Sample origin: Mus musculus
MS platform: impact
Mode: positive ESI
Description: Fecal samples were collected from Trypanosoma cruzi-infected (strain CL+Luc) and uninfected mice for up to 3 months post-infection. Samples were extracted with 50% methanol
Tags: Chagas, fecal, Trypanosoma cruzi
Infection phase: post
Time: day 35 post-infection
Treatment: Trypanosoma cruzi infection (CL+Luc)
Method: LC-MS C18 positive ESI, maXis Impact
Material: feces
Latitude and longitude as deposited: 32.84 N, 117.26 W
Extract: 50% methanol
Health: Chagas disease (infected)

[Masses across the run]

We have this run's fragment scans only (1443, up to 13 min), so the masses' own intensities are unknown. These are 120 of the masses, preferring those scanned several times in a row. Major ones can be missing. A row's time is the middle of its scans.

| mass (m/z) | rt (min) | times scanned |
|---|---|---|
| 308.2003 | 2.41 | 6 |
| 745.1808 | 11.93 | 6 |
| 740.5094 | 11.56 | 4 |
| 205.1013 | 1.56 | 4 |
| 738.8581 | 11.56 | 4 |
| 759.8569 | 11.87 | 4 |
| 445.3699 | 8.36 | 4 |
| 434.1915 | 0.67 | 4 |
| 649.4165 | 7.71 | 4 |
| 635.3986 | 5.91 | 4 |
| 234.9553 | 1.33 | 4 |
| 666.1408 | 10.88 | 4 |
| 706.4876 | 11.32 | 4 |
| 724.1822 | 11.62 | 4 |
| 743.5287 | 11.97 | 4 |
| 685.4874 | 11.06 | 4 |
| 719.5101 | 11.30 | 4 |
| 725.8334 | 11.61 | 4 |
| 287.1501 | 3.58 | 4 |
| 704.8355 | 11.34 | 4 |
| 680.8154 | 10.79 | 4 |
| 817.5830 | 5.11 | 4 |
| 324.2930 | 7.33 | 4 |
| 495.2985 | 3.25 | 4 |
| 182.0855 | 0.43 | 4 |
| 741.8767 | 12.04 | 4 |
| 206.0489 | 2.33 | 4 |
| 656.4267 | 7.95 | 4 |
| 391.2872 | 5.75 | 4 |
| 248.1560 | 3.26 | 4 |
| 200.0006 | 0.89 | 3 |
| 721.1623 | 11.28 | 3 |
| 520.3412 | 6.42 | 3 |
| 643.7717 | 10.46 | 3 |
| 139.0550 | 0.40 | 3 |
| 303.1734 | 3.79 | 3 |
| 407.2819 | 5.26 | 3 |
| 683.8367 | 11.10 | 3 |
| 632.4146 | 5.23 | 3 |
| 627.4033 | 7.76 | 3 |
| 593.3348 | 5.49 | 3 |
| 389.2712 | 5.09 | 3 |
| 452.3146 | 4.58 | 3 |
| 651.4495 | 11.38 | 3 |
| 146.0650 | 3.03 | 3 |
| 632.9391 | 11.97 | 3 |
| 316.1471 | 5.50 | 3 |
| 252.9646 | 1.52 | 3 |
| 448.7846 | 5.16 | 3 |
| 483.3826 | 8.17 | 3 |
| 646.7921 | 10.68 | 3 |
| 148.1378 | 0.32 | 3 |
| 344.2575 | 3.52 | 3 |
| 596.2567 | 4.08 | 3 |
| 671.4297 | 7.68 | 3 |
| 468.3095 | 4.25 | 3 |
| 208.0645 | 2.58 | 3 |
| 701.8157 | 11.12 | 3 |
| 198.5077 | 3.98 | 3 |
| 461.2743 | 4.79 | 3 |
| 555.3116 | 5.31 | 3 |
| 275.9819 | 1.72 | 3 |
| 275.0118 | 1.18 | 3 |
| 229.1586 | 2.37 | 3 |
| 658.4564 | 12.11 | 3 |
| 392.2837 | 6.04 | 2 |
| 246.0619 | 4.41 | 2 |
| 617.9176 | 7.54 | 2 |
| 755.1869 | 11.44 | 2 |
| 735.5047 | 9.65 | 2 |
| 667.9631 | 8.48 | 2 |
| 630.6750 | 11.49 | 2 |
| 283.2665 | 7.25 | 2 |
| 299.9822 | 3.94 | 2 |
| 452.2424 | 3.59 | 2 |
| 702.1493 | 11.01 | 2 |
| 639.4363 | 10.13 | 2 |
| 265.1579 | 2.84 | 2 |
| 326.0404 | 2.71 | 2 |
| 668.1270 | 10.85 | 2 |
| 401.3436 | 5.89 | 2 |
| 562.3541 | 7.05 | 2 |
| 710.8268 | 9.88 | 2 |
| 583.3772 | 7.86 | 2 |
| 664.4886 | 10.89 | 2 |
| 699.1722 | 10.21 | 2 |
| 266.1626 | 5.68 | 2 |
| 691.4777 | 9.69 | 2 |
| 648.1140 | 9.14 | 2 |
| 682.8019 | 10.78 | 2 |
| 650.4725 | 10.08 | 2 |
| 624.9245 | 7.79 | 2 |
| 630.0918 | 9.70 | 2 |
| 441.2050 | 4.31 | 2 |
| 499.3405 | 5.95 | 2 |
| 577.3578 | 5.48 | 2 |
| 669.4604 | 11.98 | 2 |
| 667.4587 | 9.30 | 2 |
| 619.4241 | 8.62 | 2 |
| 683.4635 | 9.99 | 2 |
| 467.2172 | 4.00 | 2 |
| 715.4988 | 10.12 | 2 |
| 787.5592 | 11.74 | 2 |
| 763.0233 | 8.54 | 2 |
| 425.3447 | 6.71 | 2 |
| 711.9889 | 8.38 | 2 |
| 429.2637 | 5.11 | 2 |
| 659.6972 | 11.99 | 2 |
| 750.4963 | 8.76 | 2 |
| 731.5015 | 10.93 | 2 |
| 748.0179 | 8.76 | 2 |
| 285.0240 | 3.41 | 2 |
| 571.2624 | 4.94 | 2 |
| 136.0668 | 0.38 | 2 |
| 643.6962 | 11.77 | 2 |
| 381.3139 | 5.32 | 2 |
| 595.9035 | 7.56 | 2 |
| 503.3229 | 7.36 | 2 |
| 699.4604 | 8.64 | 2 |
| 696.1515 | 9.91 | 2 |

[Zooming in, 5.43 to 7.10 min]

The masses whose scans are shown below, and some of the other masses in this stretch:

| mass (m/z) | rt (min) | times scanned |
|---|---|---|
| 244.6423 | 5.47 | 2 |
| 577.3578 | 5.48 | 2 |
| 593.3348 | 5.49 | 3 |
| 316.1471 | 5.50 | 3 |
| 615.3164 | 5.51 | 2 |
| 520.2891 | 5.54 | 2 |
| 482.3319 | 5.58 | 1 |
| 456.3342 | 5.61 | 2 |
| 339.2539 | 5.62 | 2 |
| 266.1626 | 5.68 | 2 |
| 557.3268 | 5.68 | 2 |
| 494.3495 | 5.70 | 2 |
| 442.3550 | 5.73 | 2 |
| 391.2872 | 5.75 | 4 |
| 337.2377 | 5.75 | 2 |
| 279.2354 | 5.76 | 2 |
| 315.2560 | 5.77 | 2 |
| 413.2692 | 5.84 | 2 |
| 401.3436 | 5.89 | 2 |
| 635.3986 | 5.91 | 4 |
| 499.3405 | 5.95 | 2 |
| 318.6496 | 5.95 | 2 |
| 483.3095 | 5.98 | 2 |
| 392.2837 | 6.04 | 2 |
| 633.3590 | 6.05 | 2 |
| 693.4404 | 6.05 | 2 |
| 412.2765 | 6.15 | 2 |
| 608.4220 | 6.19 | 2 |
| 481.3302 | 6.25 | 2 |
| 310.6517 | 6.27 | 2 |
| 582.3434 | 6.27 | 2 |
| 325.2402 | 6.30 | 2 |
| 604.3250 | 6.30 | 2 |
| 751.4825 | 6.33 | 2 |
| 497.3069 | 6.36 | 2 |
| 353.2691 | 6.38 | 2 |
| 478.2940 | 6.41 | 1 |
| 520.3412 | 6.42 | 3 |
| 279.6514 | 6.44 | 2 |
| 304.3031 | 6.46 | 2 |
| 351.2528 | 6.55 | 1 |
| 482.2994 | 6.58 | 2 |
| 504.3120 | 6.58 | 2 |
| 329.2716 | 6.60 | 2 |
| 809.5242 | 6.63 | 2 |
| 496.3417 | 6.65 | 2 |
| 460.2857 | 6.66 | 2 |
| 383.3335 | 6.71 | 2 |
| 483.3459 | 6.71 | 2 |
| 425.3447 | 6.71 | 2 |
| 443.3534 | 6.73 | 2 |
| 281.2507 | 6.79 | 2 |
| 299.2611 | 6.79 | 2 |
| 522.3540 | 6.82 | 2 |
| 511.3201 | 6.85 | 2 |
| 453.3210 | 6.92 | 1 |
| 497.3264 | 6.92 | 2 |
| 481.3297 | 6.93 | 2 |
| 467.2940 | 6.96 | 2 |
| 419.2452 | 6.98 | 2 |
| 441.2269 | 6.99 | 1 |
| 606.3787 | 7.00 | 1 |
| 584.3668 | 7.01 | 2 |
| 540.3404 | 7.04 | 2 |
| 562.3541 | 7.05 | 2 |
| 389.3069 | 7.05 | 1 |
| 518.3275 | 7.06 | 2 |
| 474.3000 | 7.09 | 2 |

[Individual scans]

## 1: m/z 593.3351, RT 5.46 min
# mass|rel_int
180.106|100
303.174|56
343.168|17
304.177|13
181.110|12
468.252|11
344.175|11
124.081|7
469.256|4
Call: Composition C33H45N4O6+; not identified further.

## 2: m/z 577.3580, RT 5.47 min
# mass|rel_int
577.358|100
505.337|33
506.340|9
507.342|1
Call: C27H54NaO11+; most likely C27H54O11 as [M+Na]+. No structure assigned. Class: Organooxygen compounds. Another ion of the same compound would help confirm this.

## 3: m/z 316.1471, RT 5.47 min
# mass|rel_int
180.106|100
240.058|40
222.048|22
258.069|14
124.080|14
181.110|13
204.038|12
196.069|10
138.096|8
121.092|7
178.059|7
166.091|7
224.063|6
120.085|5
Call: Reads as calcium adduct ion (CaC13H26NO5+).

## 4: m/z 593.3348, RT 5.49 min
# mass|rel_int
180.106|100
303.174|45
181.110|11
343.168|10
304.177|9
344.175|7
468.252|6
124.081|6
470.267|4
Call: Appears at about the same time as scan 2, and together they fit one molecule, C27H54O11, as [M+Na]+ there and [M+K]+ here. Without that clue: Composition C33H45N4O6+; not identified further.

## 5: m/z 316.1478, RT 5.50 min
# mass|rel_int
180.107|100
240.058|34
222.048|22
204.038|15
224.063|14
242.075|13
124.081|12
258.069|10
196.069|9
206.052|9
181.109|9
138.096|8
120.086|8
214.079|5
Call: Reads as calcium adduct ion (CaC13H26NO5+).

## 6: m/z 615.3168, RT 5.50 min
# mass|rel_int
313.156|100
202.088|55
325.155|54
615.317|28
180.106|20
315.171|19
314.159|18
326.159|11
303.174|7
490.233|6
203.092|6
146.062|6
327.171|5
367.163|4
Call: Tentatively Urobilinogen, CCC1=C(C)C(Cc2[nH]c(Cc3[nH]c(CC4NC(=O)C(C)=C4CC)c(C)c3CCC(=O)O)c(CCC(=O)O)c2C)NC1=O (C33H44N4O6, [M+Na]+).
Ranked candidates for C33H44N4O6 [M+Na]+: Urobilinogen, CCC1=C(C)C(Cc2[nH]c(Cc3[nH]c(CC4NC(=O)C(C)=C4CC)c(C)c3CCC(=O)O)c(CCC(=O)O)c2C)NC1=O 0.57; CCC1=C(C)C(Cc2[nH]c(Cc3[nH]c(CC4NC(=O)C(CC)=C4C)c(C)c3CCC(=O)O)c(CCC(=O)O)c2C)NC1=O 0.16; not listed 0.27
Peak formulas, by exact mass: 146.062: C9H8NO+; 202.088: C12H12NO2+; 615.317: precursor

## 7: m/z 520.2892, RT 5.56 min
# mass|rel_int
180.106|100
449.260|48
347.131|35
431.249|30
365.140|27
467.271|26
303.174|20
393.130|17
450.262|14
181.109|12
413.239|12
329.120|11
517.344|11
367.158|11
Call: C27H47KNO4S+; most likely C27H47NO4S as [M+K]+. No structure assigned. Another ion of the same compound would help confirm this.
Peak formulas, by exact mass: 180.106: C7H18NO2S+; 303.174: C17H28KO2+; 329.120: C14H26KO4S+

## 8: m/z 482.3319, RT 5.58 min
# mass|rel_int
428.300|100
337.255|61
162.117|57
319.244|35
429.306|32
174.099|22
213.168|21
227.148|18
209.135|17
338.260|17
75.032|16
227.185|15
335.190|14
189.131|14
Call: Appears at about the same time as scan 7, and the two masses fit one molecule, C27H47NO4S, as [M+K]+ there and [M+H]+ here. So this ion is probably C27H48NO4S+.
Ranked candidates for C27H47NO4S [M+H]+: CSCCNC(=O)CCC(C)C1CCC2C3C(O)CC4CC(O)CCC4(C)C3CC(O)C12C 0.52; CSCCNC(=O)CCC(C)C1CCC2C3C(O)C(O)C4CC(O)CCC4(C)C3CCC12C 0.09; not listed 0.39
Peak formulas, by exact mass: 189.131: C10H21OS+; 213.168: C13H25S+; 227.148: C13H23OS+; 227.185: C14H27S+; 319.244: C24H31+; 428.300: C27H42NOS+

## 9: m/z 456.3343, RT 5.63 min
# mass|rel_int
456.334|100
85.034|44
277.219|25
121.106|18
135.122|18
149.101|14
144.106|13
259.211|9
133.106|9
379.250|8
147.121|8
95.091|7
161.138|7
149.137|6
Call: Ion formula probably C25H46NO6+.

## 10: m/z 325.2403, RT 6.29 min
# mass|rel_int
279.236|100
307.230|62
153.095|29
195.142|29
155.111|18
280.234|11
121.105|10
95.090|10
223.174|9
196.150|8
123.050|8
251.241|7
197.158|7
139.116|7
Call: Ion formula probably C19H33O4+.
Peak formulas, by exact mass: 279.236: C18H31O2+; 307.230: C19H31O3+

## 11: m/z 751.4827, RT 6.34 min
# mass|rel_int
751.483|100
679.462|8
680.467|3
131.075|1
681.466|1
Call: Ion formula probably C36H72NaO14+. Another ion of the same compound would help confirm this.

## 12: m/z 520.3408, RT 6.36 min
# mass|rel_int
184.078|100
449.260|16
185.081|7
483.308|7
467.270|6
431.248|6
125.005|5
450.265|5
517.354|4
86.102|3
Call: C26H51NO7P+; most likely C26H50NO7P as [M+H]+. No structure assigned. A better scan would help confirm this.
Peak formulas, by exact mass: 184.078: C12H10NO+

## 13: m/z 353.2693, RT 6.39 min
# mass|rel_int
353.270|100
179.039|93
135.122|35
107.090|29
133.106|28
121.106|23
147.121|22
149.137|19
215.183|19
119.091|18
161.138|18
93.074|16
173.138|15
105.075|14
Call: Ion formula probably C21H37O4+. A better scan would help confirm this. Some main peaks are unassigned, so the spectrum may be mixed.

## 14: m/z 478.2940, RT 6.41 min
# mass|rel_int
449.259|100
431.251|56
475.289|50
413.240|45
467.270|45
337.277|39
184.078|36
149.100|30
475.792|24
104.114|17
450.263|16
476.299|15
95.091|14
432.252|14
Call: Ion formula probably C23H45NO7P+.

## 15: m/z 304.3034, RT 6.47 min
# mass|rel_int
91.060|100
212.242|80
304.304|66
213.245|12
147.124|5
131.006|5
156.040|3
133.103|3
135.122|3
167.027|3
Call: Composition C21H38N+; not identified further. A better scan would help confirm this. Some main peaks are unassigned, so the spectrum may be mixed.

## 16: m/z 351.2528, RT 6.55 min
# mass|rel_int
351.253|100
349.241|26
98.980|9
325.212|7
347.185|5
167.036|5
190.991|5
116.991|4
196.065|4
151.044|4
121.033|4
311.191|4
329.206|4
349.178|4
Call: Composition C19H36NaO4+; not identified further. Another ion of the same compound would help confirm this.

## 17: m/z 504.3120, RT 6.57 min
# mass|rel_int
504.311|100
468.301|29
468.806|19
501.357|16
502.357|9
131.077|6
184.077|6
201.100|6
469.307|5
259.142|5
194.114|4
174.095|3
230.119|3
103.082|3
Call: Ion formula probably C25H47NO7P+. Possibly formed in the source.

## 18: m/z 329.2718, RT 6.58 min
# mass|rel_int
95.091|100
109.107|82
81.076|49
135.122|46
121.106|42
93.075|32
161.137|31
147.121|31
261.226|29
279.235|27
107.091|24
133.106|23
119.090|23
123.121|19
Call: Composition C19H37O4+; not identified further. Some main peaks are unassigned, so the spectrum may be mixed.

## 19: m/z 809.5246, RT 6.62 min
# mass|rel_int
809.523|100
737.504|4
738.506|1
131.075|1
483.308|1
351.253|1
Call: C39H78NaO15+; most likely C39H78O15 as [M+Na]+. No structure assigned. Another ion of the same compound would help confirm this.

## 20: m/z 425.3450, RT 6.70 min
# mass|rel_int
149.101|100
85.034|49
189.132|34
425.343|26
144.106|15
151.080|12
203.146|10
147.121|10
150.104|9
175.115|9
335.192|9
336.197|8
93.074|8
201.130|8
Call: Ion formula probably C29H45O2+. Some main peaks are unassigned, so the spectrum may be mixed.

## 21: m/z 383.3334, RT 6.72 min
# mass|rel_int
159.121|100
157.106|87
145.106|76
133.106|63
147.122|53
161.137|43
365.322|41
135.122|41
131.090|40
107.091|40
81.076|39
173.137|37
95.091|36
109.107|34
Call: Composition C27H43O+; not identified further. Some main peaks are unassigned, so the spectrum may be mixed.

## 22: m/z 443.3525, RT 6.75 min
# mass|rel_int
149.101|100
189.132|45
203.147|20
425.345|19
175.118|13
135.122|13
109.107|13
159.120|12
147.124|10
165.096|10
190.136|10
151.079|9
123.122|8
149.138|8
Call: Ion formula probably C29H47O3+. A better scan would help confirm this. Some main peaks are unassigned, so the spectrum may be mixed.

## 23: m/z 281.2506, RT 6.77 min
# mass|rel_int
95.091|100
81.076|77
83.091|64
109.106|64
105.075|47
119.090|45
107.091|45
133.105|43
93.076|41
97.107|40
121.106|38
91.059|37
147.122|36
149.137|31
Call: Composition C18H33O2+; not identified further. Some main peaks are unassigned, so the spectrum may be mixed.

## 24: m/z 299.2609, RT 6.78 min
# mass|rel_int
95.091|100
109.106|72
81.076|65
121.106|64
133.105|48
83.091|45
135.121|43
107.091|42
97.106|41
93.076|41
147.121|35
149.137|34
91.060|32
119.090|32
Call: Composition C18H35O3+; not identified further. A better scan would help confirm this. Some main peaks are unassigned, so the spectrum may be mixed.

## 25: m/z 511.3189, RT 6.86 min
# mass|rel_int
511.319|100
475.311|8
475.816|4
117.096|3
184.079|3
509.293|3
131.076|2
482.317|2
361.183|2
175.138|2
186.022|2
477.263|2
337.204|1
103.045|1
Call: Composition C26H49NaO6P+; not identified further. Another ion of the same compound would help confirm this.

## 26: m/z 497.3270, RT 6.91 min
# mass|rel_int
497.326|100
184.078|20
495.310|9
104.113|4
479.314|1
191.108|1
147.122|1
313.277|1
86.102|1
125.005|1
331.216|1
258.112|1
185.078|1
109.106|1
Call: Ion formula probably C29H46NaO5+. A better scan would help confirm this.

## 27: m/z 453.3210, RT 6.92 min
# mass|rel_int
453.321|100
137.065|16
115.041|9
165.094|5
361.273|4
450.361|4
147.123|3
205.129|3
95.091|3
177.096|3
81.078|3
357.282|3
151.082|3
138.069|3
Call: Composition C24H46NaO6+; not identified further. A better scan would help confirm this.

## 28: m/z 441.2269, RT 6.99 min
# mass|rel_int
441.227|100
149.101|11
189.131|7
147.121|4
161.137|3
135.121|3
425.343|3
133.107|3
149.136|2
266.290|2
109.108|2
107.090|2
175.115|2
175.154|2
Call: Composition C24H34NaO6+; not identified further. A better scan would help confirm this.

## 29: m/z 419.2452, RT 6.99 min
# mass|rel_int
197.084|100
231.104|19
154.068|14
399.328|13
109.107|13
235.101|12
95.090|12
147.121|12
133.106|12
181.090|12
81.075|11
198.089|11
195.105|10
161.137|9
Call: Ion formula probably C24H35O6+. A better scan would help confirm this. Some main peaks are unassigned, so the spectrum may be mixed.

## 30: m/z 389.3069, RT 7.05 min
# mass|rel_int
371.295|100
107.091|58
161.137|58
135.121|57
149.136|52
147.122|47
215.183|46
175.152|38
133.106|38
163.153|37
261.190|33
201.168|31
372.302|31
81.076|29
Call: Composition C25H41O3+; not identified further. A better scan would help confirm this. Some main peaks are unassigned, so the spectrum may be mixed.

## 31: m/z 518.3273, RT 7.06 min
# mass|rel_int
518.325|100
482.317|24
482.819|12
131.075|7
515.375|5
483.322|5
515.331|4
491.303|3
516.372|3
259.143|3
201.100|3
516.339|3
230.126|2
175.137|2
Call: Ion formula probably C26H49NO7P+. A better scan would help confirm this.

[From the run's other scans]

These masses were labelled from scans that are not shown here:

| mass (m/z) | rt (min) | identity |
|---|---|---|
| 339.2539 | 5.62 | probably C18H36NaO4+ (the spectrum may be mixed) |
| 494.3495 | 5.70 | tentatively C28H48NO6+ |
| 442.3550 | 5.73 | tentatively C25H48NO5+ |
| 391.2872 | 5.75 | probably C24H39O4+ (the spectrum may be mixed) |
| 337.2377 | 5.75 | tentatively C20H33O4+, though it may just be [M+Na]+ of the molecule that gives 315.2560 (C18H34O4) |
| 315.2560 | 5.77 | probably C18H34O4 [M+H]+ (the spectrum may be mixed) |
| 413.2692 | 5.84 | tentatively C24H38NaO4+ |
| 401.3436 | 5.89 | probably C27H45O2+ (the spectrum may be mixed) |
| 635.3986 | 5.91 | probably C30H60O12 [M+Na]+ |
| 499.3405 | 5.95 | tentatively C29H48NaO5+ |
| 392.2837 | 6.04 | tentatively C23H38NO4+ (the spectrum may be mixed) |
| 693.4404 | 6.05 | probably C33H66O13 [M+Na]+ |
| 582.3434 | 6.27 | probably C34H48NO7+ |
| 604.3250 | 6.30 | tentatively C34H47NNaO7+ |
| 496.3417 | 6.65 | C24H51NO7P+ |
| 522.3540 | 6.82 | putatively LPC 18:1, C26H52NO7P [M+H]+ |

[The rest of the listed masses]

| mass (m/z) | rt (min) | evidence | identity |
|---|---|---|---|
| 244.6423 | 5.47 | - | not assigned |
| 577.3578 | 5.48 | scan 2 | probably C27H54O11 [M+Na]+ |
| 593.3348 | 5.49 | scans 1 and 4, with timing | probably [M+H]+ of the molecule that gives 615.3164 (tentatively Urobilinogen) |
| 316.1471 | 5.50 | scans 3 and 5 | probably a calcium adduct ion |
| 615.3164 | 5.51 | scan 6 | tentatively Urobilinogen, C33H44N4O6 [M+Na]+ |
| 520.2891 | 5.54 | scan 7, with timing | probably [M+K]+ of the molecule that gives 482.3319 (C27H47NO4S) |
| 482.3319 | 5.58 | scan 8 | probably C27H47NO4S [M+H]+ |
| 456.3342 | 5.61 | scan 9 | tentatively C25H46NO6+ |
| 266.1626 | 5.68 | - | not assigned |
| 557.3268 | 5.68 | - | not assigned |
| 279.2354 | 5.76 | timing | probably [M+H-2H2O]+ of the molecule that gives 315.2560 (C18H34O4) |
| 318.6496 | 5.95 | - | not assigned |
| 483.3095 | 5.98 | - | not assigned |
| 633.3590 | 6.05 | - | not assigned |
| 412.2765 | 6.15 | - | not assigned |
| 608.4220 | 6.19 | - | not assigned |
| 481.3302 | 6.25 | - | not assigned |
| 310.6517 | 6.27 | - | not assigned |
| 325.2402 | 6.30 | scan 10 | tentatively C19H33O4+ |
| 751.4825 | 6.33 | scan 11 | tentatively C36H72NaO14+ |
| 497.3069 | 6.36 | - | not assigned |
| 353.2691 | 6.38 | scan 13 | tentatively C21H37O4+ (the spectrum may be mixed) |
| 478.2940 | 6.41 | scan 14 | tentatively C23H45NO7P+ |
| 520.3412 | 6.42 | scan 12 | probably C26H50NO7P [M+H]+ |
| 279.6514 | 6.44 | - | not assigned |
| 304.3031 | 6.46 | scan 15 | probably C21H38N+ (the spectrum may be mixed) |
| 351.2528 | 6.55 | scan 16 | probably C19H36NaO4+ |
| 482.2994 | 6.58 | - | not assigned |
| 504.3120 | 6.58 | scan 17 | tentatively C25H47NO7P+ |
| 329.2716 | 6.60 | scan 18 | probably C19H37O4+ (the spectrum may be mixed) |
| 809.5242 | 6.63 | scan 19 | probably C39H78O15 [M+Na]+ |
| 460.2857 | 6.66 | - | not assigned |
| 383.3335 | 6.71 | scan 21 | probably C27H43O+ (the spectrum may be mixed) |
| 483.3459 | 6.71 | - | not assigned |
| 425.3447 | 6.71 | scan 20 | tentatively C29H45O2+ (the spectrum may be mixed) |
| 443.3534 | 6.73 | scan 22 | tentatively C29H47O3+ (the spectrum may be mixed) |
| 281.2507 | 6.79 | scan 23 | probably C18H33O2+ (the spectrum may be mixed) |
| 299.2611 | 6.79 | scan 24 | probably C18H35O3+ (the spectrum may be mixed) |
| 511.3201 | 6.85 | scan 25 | probably C26H49NaO6P+ |
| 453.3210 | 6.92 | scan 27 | probably C24H46NaO6+ |
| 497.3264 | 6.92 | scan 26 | tentatively C29H46NaO5+ |
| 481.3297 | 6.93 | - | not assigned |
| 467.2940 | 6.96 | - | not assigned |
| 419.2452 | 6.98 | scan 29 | tentatively C24H35O6+ (the spectrum may be mixed) |
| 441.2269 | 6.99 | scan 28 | probably C24H34NaO6+ |
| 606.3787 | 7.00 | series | likely a PEG-type polymer or detergent, in a series 44.026 Da apart in neutral mass |
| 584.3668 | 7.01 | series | likely a PEG-type polymer or detergent, in a series 44.026 Da apart in neutral mass |
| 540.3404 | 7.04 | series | likely a PEG-type polymer or detergent, in a series 44.026 Da apart in neutral mass |
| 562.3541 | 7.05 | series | likely a PEG-type polymer or detergent, in a series 44.026 Da apart in neutral mass |
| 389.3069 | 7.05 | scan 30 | probably C25H41O3+ (the spectrum may be mixed) |
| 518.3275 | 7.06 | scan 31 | tentatively C26H49NO7P+, in a PEG-type series, so probably a contaminant |
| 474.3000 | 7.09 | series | likely a PEG-type polymer or detergent, in a series 44.026 Da apart in neutral mass |

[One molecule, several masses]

- At 5.51 min, 2 masses probably come from one molecule, tentatively Urobilinogen (C33H44N4O6): 615.3164 [M+Na]+ and 593.3348 [M+H]+.
- At 5.58 min, 2 masses probably come from one molecule, C27H47NO4S: 482.3319 [M+H]+ and 520.2891 [M+K]+.
- At 5.77 min, 2 masses probably come from one molecule, C18H34O4: 315.2560 [M+H]+ and 279.2354 [M+H-2H2O]+.